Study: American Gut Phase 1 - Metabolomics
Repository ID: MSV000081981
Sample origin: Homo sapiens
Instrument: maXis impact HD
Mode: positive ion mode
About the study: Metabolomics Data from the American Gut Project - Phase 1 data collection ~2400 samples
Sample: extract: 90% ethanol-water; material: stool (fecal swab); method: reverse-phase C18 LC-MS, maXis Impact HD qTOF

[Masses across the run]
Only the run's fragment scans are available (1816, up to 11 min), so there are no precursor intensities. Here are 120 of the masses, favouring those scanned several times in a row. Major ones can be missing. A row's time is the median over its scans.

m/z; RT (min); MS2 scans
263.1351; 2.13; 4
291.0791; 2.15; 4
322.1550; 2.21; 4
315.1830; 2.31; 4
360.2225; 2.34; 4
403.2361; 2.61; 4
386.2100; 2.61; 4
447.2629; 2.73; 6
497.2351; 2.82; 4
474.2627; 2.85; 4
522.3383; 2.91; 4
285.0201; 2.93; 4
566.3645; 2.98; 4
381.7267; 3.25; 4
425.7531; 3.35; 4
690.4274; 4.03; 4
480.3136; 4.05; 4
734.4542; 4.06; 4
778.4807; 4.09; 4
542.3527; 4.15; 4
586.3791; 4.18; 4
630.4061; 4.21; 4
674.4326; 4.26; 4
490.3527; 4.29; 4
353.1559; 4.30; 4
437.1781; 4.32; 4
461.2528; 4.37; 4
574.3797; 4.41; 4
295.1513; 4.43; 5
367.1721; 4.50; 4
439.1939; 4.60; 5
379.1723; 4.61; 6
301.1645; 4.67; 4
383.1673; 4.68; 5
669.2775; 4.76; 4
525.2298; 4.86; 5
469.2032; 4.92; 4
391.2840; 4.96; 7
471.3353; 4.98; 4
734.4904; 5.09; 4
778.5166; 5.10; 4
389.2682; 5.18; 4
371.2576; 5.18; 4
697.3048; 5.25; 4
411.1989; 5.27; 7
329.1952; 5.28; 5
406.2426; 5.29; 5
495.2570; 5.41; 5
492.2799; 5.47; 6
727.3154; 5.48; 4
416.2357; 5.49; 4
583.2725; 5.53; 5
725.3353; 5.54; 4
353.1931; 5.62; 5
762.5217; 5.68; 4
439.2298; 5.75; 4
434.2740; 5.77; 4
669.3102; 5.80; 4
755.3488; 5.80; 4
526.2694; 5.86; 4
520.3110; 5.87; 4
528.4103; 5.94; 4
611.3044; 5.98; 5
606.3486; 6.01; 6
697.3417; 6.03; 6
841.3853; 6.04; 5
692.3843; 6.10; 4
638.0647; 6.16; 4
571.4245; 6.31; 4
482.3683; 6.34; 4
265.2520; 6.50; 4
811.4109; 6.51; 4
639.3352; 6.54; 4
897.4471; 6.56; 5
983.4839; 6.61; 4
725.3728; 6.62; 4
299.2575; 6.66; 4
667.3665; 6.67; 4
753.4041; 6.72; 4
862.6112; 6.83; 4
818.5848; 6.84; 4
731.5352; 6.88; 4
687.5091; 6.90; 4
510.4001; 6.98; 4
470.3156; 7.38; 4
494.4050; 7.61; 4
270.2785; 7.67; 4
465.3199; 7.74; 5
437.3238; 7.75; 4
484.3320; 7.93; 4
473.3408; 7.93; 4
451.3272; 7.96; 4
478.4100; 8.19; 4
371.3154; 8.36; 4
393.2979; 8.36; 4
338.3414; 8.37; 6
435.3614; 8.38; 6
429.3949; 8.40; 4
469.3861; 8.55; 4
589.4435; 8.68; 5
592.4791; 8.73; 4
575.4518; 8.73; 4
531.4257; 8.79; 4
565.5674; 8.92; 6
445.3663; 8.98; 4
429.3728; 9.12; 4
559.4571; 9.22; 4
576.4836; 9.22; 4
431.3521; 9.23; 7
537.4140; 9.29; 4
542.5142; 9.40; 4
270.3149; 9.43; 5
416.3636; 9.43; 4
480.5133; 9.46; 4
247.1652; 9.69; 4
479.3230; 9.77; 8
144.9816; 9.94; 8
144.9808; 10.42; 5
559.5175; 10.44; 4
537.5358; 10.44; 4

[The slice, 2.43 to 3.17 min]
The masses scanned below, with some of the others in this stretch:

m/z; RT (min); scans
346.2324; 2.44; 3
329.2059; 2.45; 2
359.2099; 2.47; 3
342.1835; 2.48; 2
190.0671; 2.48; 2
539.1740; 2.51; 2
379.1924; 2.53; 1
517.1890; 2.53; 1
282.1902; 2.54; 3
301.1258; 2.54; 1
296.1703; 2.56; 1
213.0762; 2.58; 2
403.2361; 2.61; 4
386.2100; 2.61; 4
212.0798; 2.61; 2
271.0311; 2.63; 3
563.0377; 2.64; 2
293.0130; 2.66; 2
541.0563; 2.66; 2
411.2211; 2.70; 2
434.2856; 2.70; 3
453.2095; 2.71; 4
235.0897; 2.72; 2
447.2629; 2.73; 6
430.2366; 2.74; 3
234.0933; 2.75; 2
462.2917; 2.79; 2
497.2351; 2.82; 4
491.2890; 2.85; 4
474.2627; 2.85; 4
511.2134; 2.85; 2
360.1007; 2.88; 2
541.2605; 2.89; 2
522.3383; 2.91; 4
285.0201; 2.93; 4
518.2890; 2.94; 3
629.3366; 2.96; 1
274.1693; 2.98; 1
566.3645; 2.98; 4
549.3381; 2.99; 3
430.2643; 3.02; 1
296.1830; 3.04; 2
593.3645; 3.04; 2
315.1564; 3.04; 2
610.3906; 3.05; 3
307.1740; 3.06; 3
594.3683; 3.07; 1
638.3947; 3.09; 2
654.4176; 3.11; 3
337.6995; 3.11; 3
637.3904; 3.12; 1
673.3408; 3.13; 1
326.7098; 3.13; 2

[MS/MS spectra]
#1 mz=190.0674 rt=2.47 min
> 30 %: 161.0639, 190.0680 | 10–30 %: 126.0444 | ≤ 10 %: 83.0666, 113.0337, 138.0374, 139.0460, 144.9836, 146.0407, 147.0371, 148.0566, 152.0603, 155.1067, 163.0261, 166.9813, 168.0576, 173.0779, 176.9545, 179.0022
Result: Low-mass fragments fit 113.0337 C4H5N2O2+.

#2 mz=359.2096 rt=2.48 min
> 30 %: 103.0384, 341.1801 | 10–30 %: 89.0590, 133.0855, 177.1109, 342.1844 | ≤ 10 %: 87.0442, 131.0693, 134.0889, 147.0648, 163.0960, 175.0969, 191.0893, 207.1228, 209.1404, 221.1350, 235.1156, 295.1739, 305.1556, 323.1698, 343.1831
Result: Probably not a sample metabolite as such: magnesium adduct ion, MgC17H35O4S+. (p = 0.81)

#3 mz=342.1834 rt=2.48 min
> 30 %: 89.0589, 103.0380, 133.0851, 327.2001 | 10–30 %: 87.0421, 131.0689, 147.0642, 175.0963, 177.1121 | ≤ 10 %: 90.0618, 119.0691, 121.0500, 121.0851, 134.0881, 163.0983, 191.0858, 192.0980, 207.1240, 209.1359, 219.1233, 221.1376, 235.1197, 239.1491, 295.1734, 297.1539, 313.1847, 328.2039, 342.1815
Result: Probably not a sample metabolite as such: magnesium adduct ion, MgC18H28N3S+. (p = 0.64)

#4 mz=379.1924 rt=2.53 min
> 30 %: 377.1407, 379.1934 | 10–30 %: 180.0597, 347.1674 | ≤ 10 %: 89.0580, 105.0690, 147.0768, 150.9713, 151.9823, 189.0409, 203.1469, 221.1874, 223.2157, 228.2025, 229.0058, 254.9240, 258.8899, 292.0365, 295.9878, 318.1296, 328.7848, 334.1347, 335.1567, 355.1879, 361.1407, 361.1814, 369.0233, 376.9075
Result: Precursor loses H2O to 361.1814. Low-mass fragments fit 105.0690 C8H9+.

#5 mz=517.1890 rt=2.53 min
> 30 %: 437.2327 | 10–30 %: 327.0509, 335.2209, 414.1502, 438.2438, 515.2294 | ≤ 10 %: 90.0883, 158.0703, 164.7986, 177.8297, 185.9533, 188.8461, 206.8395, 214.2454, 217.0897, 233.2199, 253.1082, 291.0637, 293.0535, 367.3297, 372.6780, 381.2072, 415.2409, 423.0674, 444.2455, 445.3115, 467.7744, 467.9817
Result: Precursor loses SO3 to 437.2327. Low-mass fragments fit 158.0703 C9H8N3+.

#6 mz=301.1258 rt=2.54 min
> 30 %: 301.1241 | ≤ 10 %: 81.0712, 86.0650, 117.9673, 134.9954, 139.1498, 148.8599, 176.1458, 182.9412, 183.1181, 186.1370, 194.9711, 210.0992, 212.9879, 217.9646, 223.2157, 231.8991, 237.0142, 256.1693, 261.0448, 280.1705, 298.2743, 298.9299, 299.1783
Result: Ion formula probably C12H22NaO7+. Another ion of the same compound would help confirm this.

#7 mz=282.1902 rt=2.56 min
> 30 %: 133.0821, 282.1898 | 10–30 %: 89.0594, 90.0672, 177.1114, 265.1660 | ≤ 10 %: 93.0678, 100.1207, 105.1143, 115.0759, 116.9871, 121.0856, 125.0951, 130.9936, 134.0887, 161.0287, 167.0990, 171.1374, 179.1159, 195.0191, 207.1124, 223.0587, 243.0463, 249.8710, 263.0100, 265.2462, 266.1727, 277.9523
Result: Ion formula probably C12H28NO6+. This scan alone may not settle the call.

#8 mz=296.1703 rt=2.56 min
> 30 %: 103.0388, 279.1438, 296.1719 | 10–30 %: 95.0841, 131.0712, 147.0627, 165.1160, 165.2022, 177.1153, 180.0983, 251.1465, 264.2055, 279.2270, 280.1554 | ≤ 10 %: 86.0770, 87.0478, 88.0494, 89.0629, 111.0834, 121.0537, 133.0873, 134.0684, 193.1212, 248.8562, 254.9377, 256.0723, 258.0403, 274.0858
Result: Ion formula probably C12H26NO7+. This scan alone may not settle the call.

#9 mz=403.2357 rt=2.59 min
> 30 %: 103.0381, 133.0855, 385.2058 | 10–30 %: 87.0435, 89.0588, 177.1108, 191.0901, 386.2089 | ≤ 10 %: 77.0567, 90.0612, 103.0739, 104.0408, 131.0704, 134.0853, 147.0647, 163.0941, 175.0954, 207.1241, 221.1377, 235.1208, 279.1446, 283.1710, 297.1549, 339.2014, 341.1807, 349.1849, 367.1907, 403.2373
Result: Probably not a sample metabolite as such: magnesium adduct ion, MgC14H36N4O6Na+. (p = 0.73)

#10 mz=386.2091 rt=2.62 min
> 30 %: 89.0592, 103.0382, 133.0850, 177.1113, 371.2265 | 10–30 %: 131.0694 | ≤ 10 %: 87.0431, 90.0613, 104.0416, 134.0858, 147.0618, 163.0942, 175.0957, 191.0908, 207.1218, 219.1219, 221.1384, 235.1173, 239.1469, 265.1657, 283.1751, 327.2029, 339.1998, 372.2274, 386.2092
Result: Probably not a sample metabolite as such: magnesium adduct ion, MgC13H34N2O9+. (p = 0.74)

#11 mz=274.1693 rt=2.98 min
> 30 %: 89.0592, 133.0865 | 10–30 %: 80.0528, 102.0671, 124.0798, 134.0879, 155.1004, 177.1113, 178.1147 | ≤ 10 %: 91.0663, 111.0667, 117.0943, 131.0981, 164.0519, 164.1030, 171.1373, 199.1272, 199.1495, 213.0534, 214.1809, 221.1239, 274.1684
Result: No annotation.

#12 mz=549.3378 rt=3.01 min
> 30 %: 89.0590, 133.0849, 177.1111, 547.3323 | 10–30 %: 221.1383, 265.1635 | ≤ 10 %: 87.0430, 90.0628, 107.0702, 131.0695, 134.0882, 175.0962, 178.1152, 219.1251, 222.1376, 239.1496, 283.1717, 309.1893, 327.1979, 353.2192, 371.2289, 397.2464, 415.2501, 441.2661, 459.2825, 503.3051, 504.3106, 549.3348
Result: Low-mass fragments fit 89.0590 C4H9O2+, 87.0430 C4H7O2+. Possible markers: 89.0590 (polyethylene glycol unit).

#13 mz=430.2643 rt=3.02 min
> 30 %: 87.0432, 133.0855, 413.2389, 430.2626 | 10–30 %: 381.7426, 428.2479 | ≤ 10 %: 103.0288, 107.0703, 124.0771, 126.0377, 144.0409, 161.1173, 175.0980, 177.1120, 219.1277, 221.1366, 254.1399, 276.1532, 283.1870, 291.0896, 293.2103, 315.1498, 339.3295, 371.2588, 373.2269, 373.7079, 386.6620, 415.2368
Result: Precursor loses NH3 to 413.2389. Low-mass fragments fit 161.1173 C8H17O3+, 107.0703 C4H11O3+, 87.0432 C4H7O2+.

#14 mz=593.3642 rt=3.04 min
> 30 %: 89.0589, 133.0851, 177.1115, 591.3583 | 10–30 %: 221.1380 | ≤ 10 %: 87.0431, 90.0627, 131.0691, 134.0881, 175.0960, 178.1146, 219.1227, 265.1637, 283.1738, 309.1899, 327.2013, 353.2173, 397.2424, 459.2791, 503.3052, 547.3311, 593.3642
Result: Low-mass fragments fit 89.0589 C4H9O2+, 87.0431 C4H7O2+. Possible markers: 89.0589 (polyethylene glycol unit).

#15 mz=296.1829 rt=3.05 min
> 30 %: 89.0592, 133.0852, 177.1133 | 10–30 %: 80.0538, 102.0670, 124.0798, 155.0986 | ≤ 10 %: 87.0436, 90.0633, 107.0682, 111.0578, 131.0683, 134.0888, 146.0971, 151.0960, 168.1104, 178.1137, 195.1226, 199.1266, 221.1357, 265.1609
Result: Low-mass fragments fit 89.0592 C4H9O2+. Possible markers: 89.0592 (polyethylene glycol unit).

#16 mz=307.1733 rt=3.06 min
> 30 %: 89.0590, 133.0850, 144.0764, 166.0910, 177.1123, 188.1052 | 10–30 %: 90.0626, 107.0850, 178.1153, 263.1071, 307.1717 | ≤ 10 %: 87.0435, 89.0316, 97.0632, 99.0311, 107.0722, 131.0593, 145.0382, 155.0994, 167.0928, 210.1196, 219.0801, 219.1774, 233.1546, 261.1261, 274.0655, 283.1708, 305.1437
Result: Low-mass fragments fit 107.0850 C8H11+, 89.0590 C4H9O2+, 87.0435 C4H7O2+. Possible markers: 89.0590 (polyethylene glycol unit).

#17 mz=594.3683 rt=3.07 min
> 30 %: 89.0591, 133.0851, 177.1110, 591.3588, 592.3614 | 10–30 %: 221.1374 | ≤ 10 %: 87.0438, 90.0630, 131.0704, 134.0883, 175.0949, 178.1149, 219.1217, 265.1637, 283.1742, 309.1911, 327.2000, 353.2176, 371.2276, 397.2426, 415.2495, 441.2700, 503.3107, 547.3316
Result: Ion C25H56NO14+, likely [M+NH4]+ of C25H52O14; structure open. (p = 0.89). Class: Organooxygen compounds.
Possible structures for C25H52O14 [M+NH4]+ (probability):
- OCCOCCOCCOCCOCCOCCOCCOCCOCCOCCOCCOCCOCO (in silico), p=8%
- OCCOCCOCCOCCOCCOCCOCCOCCOCCOCCOCCOCC(O)CO (in silico), p=5%
- something else, p=87%
Peak assignments:
- 547.3316 C24H51O13+ (loss of CH5NO)
- 309.1911 C14H29O7+
- 283.1742 C12H27O7+
- 265.1637 C12H25O6+
- 221.1374 C10H21O5+
- 133.0851 C6H13O3+
- 131.0704 C6H11O3+
- 89.0591 C4H9O2+
- 87.0438 C4H7O2+

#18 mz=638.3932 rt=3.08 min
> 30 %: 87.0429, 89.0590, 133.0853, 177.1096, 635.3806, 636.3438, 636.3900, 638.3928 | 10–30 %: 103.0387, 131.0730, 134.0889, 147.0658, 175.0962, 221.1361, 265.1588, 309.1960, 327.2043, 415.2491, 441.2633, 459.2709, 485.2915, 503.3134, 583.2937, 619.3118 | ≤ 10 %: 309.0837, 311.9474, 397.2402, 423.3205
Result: Ion C27H60NO15+, likely [M+NH4]+ of C27H56O15; structure open.

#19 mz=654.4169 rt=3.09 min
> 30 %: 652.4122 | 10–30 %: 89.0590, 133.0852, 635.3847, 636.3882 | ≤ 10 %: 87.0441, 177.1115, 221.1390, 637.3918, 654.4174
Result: [M+NH4]+ of C28H58O15; best candidate, uncertain: HO-PEG14-OH, OCCOCCOCCOCCOCCOCCOCCOCCOCCOCCOCCOCCOCCOCCO. The selected precursor is its M+2 isotope peak. (p = 0.67)

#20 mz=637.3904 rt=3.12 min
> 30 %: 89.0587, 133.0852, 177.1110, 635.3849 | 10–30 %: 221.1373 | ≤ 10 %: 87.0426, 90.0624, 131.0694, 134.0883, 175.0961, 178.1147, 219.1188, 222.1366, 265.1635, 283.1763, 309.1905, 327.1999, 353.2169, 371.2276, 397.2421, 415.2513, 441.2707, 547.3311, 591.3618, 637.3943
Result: Ion formula probably C28H59O15+. The selected precursor is its M+2 isotope peak. (p = 0.51)

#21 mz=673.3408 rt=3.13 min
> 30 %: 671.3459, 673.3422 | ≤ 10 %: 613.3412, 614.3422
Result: Ion formula probably C28H58KO15+. Another ion of the same compound would help confirm this. Some main peaks are unassigned, so the spectrum may be mixed.

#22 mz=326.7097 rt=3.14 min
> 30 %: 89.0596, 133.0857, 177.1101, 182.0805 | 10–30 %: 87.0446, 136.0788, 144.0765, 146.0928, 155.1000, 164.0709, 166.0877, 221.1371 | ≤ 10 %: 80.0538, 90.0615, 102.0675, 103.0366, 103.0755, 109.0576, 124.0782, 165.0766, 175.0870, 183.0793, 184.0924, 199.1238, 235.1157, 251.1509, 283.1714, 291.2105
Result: Low-mass fragments fit 103.0755 C5H11O2+, 89.0596 C4H9O2+, 87.0446 C4H7O2+. Possible markers: 89.0596 (polyethylene glycol unit).

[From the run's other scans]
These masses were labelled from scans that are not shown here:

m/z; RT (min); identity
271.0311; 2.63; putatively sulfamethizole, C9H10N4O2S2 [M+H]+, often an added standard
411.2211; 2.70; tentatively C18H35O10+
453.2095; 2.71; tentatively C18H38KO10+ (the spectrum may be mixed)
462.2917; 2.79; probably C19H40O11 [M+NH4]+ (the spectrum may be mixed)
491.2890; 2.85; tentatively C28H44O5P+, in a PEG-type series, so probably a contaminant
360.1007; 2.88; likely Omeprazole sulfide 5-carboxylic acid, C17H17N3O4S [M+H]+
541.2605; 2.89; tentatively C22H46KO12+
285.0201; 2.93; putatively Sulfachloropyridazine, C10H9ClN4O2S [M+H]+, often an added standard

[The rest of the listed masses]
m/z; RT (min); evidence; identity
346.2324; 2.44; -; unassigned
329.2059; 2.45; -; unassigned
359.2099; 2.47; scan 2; probably a magnesium adduct ion, in a PEG-type series, so probably a contaminant
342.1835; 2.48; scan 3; probably a magnesium adduct ion, in a PEG-type series, so probably a contaminant
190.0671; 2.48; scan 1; unassigned
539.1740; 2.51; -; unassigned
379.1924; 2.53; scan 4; unassigned
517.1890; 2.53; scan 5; unassigned
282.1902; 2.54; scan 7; tentatively C12H28NO6+
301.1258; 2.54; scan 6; tentatively C12H22NaO7+
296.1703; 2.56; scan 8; tentatively C12H26NO7+
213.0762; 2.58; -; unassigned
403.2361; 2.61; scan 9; probably a magnesium adduct ion, in a PEG-type series, so probably a contaminant
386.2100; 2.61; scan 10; probably a magnesium adduct ion, in a PEG-type series, so probably a contaminant
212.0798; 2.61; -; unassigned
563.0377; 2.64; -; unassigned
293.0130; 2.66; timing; probably [M+Na]+ of the molecule that gives 271.0311 (putatively sulfamethizole), often an added standard
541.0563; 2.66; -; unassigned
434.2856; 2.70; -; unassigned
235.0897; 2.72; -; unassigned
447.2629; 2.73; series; likely an ethoxylated polymer, one of a series with steps of C2H4O
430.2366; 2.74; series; likely an ethoxylated polymer, one of a series with steps of C2H4O
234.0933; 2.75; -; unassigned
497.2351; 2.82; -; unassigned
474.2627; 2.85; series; likely an ethoxylated polymer, one of a series with steps of C2H4O
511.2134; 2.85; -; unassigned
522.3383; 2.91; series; likely an ethoxylated polymer, one of a series with steps of C2H4O
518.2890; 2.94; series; likely an ethoxylated polymer, one of a series with steps of C2H4O
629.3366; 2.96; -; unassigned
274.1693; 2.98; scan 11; unassigned
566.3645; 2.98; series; likely an ethoxylated polymer, one of a series with steps of C2H4O
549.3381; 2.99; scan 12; unassigned
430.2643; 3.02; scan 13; unassigned
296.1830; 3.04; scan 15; unassigned
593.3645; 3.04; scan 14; unassigned
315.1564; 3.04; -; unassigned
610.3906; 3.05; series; likely an ethoxylated polymer, one of a series with steps of C2H4O
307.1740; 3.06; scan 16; unassigned
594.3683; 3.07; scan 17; probably C25H52O14 [M+NH4]+
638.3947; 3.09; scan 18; probably C27H56O15 [M+NH4]+
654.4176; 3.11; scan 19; perhaps an isotope peak of C28H62NO15+, in a PEG-type series, so probably a contaminant
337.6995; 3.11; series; likely an ethoxylated polymer, one of a series with steps of C2H4O
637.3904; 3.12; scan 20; perhaps an isotope peak of C28H59O15+
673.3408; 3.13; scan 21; tentatively C28H58KO15+ (the spectrum may be mixed)
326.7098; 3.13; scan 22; unassigned

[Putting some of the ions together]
- At 2.63 min, 2 masses probably come from one molecule, putatively sulfamethizole (C9H10N4O2S2), often an added standard: 271.0311 [M+H]+ and 293.0130 [M+Na]+.